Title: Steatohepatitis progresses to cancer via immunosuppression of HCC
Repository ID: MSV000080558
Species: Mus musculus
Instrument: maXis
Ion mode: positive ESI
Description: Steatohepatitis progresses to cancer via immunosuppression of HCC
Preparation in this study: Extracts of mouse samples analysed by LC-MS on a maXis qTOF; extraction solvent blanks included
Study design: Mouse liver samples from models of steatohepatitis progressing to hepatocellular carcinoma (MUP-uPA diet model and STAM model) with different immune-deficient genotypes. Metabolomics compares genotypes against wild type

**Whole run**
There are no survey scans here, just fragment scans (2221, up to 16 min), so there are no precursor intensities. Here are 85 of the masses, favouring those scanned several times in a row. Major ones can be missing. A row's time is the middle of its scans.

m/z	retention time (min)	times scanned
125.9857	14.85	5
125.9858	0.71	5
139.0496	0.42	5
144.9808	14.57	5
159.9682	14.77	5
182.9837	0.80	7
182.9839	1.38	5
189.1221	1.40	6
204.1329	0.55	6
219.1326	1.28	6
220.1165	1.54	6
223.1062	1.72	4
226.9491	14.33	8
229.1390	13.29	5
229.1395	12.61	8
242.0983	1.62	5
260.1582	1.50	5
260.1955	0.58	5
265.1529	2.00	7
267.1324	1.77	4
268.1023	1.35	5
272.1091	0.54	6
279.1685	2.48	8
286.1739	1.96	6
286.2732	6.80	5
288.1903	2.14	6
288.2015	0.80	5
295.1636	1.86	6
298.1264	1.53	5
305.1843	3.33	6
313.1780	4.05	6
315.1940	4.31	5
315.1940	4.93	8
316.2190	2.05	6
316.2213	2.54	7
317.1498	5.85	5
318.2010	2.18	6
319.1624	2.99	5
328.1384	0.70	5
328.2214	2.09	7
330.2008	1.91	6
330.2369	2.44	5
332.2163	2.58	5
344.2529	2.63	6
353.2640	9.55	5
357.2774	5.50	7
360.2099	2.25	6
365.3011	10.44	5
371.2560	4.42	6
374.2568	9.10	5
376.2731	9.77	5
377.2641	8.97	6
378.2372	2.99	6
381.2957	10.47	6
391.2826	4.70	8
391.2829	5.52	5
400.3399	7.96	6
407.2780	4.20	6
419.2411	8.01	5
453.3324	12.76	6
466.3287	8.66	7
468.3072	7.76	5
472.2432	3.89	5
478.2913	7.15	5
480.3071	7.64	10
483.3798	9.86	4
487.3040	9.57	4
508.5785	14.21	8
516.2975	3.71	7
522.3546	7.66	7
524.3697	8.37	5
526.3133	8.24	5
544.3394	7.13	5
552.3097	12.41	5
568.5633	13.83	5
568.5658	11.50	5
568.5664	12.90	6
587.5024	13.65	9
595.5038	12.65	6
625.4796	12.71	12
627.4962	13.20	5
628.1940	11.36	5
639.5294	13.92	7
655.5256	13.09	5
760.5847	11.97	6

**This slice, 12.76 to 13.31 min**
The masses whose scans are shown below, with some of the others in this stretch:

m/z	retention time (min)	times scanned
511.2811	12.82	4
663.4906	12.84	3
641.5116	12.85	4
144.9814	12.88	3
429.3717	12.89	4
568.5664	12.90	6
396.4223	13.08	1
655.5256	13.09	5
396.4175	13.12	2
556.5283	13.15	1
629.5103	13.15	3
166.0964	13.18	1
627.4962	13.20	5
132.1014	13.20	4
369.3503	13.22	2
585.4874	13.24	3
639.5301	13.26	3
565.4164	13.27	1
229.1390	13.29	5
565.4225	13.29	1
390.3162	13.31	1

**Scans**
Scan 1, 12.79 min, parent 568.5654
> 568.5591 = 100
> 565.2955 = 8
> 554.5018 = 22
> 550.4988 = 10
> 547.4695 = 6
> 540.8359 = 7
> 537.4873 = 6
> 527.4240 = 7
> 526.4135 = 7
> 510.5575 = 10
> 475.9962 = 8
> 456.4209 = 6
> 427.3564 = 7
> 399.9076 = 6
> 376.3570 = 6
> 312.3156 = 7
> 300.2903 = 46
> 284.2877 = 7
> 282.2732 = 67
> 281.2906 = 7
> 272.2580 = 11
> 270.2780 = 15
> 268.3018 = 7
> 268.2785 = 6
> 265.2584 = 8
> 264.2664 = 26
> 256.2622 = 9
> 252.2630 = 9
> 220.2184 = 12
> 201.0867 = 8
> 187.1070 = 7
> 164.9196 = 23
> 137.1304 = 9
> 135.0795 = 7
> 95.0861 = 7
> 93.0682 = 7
Tentative composition C36H74NO3+. A better scan would help confirm this.

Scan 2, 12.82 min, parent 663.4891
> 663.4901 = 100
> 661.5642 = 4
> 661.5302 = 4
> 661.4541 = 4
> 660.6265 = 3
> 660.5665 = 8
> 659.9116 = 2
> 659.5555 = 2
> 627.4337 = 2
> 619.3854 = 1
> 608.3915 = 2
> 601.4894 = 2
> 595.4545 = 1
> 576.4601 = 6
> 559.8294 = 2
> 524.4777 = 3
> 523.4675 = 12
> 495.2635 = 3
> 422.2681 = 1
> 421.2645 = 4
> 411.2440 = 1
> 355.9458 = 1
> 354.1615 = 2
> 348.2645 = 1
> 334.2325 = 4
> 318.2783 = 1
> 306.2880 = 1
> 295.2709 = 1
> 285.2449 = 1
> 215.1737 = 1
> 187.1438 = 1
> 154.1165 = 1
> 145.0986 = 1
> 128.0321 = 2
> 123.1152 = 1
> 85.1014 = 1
Tentative composition C36H72O8P+. A better scan would help confirm this.

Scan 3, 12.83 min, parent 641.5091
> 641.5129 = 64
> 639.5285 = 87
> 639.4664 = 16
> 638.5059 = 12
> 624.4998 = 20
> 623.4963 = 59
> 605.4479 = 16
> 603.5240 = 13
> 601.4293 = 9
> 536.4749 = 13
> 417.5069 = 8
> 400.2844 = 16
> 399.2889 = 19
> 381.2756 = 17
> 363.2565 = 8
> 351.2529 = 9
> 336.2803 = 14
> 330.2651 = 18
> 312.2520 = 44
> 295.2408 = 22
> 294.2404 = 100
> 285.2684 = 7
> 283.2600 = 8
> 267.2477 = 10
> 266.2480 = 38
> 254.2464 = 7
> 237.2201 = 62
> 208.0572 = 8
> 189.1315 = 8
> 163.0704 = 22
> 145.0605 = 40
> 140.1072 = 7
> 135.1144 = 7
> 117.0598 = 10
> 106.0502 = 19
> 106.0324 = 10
C36H69N2O7+; most likely C36H68N2O7 as [M+H]+. No structure assigned. Estimated probability 0.99.
Annotated peaks: 641.5129 precursor; 623.4963 C36H67N2O6+ loss of H2O; 399.2889 C21H39N2O5+; 381.2756 C21H37N2O4+; 351.2529 C21H35O4+; 330.2651 C18H36NO4+; 312.2520 C18H34NO3+; 294.2404 C18H32NO2+; 283.2600 C18H35O2+; 266.2480 C17H32NO+; 254.2464 C16H32NO+; 237.2201 C16H29O+; 163.0704 C5H11N2O4+; 145.0605 C5H9N2O3+; 140.1072 C8H14NO+; 106.0502 C3H8NO3+

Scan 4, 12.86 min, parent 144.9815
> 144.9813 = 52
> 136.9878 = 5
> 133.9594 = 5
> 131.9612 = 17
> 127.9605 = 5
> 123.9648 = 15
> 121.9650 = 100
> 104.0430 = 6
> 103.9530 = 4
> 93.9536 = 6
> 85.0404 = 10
Reads as inorganic or metal-containing ion. Estimated probability 0.80.

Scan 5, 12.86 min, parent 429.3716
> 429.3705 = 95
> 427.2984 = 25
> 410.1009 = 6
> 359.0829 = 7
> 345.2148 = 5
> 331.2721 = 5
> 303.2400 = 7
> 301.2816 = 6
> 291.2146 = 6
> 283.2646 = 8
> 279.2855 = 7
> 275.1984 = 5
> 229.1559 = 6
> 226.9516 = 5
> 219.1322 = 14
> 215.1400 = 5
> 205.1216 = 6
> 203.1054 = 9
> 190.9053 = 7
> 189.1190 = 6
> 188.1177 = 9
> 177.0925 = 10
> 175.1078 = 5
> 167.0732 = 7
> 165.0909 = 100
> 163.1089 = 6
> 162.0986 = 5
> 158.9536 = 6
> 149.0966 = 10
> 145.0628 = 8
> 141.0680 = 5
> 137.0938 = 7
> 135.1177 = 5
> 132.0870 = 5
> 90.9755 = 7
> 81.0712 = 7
Composition C29H49O2+; not identified further. Estimated probability 0.93.
Annotated peaks: 429.3705 precursor; 283.2646 C18H35O2+; 275.1984 C18H27O2+; 205.1216 C13H17O2+; 203.1054 C13H15O2+; 177.0925 C11H13O2+; 165.0909 C10H13O2+; 149.0966 C10H13O+; 135.1177 C10H15+; 81.0712 C6H9+

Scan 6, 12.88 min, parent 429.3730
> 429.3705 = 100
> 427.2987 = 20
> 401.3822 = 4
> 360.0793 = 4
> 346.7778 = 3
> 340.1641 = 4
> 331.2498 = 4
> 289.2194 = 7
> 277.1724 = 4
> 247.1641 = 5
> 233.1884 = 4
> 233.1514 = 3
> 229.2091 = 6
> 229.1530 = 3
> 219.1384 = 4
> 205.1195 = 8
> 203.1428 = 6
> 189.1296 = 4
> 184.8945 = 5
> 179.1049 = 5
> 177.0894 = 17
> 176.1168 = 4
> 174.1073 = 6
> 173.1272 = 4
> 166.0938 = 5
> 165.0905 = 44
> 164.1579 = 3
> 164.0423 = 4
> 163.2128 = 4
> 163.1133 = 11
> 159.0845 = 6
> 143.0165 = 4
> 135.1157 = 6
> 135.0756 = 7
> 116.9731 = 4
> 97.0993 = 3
Composition C29H49O2+; not identified further. Estimated probability 0.94.
Annotated peaks: 429.3705 precursor; 233.1884 C16H25O+; 233.1514 C15H21O2+; 219.1384 C14H19O2+; 203.1428 C14H19O+; 179.1049 C11H15O2+; 177.0894 C11H13O2+; 165.0905 C10H13O2+; 163.1133 C11H15O+; 135.1157 C10H15+; 97.0993 C7H13+

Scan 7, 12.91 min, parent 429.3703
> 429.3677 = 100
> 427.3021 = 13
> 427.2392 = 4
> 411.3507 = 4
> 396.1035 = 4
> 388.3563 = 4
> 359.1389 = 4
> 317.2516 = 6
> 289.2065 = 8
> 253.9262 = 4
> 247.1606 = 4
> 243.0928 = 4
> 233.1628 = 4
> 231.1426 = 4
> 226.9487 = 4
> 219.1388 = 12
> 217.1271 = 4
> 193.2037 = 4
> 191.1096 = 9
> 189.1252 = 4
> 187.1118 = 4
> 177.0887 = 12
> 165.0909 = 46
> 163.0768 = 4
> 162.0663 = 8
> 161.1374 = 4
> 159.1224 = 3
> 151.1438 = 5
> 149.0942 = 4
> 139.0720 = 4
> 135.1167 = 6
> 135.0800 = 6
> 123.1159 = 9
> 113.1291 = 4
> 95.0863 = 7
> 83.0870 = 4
Tentative composition C29H49O2+. Estimated probability 0.74.
Annotated peaks: 429.3677 precursor; 219.1388 C14H19O2+; 189.1252 C13H17O+; 187.1118 C13H15O+; 165.0909 C10H13O2+; 163.0768 C10H11O2+; 149.0942 C10H13O+; 135.1167 C10H15+; 135.0800 C9H11O+; 123.1159 C9H15+; 95.0863 C7H11+; 83.0870 C6H11+

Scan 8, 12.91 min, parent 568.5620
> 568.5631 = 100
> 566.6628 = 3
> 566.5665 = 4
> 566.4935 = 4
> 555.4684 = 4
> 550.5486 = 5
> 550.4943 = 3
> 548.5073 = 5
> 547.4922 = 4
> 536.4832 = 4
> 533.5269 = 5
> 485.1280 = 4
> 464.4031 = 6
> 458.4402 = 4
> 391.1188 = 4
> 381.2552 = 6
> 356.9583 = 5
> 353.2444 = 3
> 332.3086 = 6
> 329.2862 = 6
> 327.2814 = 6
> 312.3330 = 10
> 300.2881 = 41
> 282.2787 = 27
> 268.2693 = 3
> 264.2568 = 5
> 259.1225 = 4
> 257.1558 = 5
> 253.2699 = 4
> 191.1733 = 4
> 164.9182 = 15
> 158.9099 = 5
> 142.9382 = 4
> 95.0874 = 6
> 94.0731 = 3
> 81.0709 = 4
Composition C36H74NO3+; not identified further. A better scan would help confirm this.

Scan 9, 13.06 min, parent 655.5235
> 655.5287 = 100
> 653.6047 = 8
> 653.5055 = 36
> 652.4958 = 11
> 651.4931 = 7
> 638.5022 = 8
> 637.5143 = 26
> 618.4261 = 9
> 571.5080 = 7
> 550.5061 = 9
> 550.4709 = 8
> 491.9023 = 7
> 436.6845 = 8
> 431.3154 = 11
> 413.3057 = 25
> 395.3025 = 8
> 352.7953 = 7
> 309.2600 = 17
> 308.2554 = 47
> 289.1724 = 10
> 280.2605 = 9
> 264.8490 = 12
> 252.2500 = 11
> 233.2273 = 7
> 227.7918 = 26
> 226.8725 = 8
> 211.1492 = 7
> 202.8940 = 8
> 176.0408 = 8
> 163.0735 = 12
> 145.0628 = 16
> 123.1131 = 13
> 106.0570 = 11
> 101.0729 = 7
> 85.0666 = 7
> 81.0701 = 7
Tentative composition C37H71N2O7+.

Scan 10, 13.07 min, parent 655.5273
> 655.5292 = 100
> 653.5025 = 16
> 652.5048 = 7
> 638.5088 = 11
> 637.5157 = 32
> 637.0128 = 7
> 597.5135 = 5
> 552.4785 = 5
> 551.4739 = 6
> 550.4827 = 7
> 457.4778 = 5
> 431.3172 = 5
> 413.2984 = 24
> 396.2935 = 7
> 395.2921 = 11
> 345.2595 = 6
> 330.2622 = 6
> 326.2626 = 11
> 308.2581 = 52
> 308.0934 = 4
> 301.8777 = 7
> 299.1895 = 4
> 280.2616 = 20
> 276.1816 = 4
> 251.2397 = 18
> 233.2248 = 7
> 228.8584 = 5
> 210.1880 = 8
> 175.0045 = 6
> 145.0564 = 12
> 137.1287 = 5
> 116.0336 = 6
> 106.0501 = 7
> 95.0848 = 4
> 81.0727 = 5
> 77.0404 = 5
C37H71N2O7+; most likely C37H70N2O7 as [M+H]+. No structure assigned. Estimated probability 0.99. Class: Carboxylic acids and derivatives.
Annotated peaks: 655.5292 precursor; 637.5157 C37H69N2O6+ loss of H2O; 551.4739 C33H63N2O4+; 550.4827 C34H64NO4+; 457.4778 C33H61+; 413.2984 C22H41N2O5+; 396.2935 C19H42NO7+; 395.2921 C22H39N2O4+; 330.2622 C18H36NO4+; 308.2581 C19H34NO2+; 280.2616 C18H34NO+; 276.1816 C13H26NO5+; 233.2248 C17H29+; 116.0336 C4H6NO3+; 106.0501 C3H8NO3+; 95.0848 C7H11+
Possible structures for C37H70N2O7 [M+H]+ (probability): CC(C)CCCCCCCCCCCC(=O)OC(CCCCCCCCCCCC(C)C)CC(=O)NCC(=O)NC(CO)C(=O)O 0.44; NAGlySer 15:0/17:0, CCCCCCCCCCCCCCC(=O)OC(CCCCCCCC)CCCCCCCC(=O)NCC(=O)NC(CO)C(=O)O 0.16; CCCC(C)CCCCCCCCCC(CC(=O)NCC(=O)NC(CO)C(=O)O)OC(=O)CCCCCCCCCCCC(C)C 0.03; not listed 0.37

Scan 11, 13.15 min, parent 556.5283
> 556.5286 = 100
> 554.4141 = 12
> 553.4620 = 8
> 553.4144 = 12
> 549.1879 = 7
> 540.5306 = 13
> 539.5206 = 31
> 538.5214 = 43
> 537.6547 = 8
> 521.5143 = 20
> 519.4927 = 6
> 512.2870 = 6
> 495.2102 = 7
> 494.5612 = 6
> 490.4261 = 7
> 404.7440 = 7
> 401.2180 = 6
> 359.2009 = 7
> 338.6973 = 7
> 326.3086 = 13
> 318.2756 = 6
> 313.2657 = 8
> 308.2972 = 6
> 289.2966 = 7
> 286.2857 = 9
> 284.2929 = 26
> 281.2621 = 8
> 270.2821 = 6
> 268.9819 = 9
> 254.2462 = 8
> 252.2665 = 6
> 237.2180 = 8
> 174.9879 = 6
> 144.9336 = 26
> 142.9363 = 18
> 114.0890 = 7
Tentative composition C34H70NO4+.

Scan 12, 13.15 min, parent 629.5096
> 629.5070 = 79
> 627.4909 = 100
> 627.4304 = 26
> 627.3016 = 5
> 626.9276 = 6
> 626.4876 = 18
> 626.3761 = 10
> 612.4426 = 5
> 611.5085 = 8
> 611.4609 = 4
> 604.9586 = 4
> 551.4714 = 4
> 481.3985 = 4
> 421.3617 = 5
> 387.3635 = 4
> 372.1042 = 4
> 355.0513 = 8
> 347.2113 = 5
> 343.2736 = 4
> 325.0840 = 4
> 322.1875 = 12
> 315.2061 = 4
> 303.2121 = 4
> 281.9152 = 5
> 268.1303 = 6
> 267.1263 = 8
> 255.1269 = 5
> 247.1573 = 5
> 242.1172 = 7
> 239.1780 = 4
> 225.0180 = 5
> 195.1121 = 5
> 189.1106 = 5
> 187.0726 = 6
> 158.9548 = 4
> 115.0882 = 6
Tentative composition C38H70NaO5+. Another ion of the same compound would help confirm this.

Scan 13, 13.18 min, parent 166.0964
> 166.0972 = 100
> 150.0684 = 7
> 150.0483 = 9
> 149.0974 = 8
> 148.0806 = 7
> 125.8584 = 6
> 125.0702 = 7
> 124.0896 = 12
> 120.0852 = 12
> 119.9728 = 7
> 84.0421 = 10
Tentative composition C8H12N3O+. A better scan would help confirm this.

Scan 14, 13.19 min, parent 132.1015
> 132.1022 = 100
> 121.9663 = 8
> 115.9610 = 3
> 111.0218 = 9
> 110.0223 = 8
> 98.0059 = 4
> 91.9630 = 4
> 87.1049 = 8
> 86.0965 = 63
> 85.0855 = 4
C6H14NO2+; most likely C6H13NO2 as [M+H]+. No structure assigned. A better scan would help confirm this. Estimated probability 0.90.
Annotated peaks: 132.1022 precursor; 86.0965 C5H12N+ loss of CH2O2
Possible structures for C6H13NO2 [M+H]+ (probability): Isoleucine, CCC(C)C(N)C(=O)O 0.27; Leucine, CC(C)CC(N)C(=O)O 0.04; not listed 0.69

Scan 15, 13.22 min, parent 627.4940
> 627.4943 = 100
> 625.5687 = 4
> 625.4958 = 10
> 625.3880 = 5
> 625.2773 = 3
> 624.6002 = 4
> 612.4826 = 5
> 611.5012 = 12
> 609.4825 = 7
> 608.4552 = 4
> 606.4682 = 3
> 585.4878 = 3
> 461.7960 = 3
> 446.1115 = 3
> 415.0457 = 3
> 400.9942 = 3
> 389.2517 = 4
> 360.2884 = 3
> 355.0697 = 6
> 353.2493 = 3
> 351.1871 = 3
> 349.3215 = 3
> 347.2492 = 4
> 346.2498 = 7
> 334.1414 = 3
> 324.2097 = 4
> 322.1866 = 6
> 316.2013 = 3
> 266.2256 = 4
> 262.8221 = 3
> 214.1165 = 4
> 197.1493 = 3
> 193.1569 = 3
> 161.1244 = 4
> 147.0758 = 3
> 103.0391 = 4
Tentative composition C40H67O5+. A better scan would help confirm this.

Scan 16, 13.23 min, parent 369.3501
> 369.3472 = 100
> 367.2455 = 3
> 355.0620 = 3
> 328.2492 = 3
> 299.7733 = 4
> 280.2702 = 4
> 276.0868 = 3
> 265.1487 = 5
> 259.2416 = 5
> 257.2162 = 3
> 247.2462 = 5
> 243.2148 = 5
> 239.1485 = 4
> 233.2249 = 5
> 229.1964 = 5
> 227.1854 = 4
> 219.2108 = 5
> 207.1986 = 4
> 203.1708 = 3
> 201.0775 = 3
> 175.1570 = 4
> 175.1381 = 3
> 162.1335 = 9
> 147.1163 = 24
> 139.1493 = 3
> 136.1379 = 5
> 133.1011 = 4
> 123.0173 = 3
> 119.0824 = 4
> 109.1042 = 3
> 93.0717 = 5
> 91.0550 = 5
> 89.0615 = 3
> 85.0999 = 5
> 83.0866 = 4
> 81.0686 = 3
Composition C27H45+; not identified further. A better scan would help confirm this.

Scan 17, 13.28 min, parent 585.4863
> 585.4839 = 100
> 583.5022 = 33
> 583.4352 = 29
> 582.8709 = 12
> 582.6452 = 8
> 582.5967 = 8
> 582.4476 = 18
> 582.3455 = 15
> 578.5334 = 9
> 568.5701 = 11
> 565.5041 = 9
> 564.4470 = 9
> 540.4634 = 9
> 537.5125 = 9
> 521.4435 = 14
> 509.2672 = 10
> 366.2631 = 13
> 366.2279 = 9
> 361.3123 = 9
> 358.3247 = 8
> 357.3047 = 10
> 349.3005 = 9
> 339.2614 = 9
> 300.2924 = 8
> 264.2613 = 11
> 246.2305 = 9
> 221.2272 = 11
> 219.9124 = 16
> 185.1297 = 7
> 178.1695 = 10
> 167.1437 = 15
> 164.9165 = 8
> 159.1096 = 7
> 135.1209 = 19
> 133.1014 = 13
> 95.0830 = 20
Tentative composition C38H65O4+. A better scan would help confirm this. Some main peaks are unassigned, so the spectrum may be mixed.

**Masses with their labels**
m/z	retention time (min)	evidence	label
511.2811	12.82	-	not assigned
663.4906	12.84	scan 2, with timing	tentatively C36H72O8P+, though it may just be [M+Na]+ of the molecule that gives 641.5116 (C36H68N2O7)
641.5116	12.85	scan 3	probably C36H68N2O7 [M+H]+
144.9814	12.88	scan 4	probably an inorganic or metal-containing ion
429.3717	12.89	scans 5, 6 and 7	C29H49O2+
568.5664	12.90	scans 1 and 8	tentatively C36H74NO3+
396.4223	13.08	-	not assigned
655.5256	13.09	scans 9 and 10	probably C37H70N2O7 [M+H]+
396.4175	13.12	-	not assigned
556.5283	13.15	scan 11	tentatively C34H70NO4+
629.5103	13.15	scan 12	tentatively C38H70NaO5+
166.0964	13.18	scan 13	tentatively C8H12N3O+
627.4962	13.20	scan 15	tentatively C40H67O5+
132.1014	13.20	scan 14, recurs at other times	probably C6H13NO2 [M+H]+ (perhaps background, or a peak's tail)
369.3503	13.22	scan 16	probably C27H45+
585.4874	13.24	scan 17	tentatively C38H65O4+ (the spectrum may be mixed)
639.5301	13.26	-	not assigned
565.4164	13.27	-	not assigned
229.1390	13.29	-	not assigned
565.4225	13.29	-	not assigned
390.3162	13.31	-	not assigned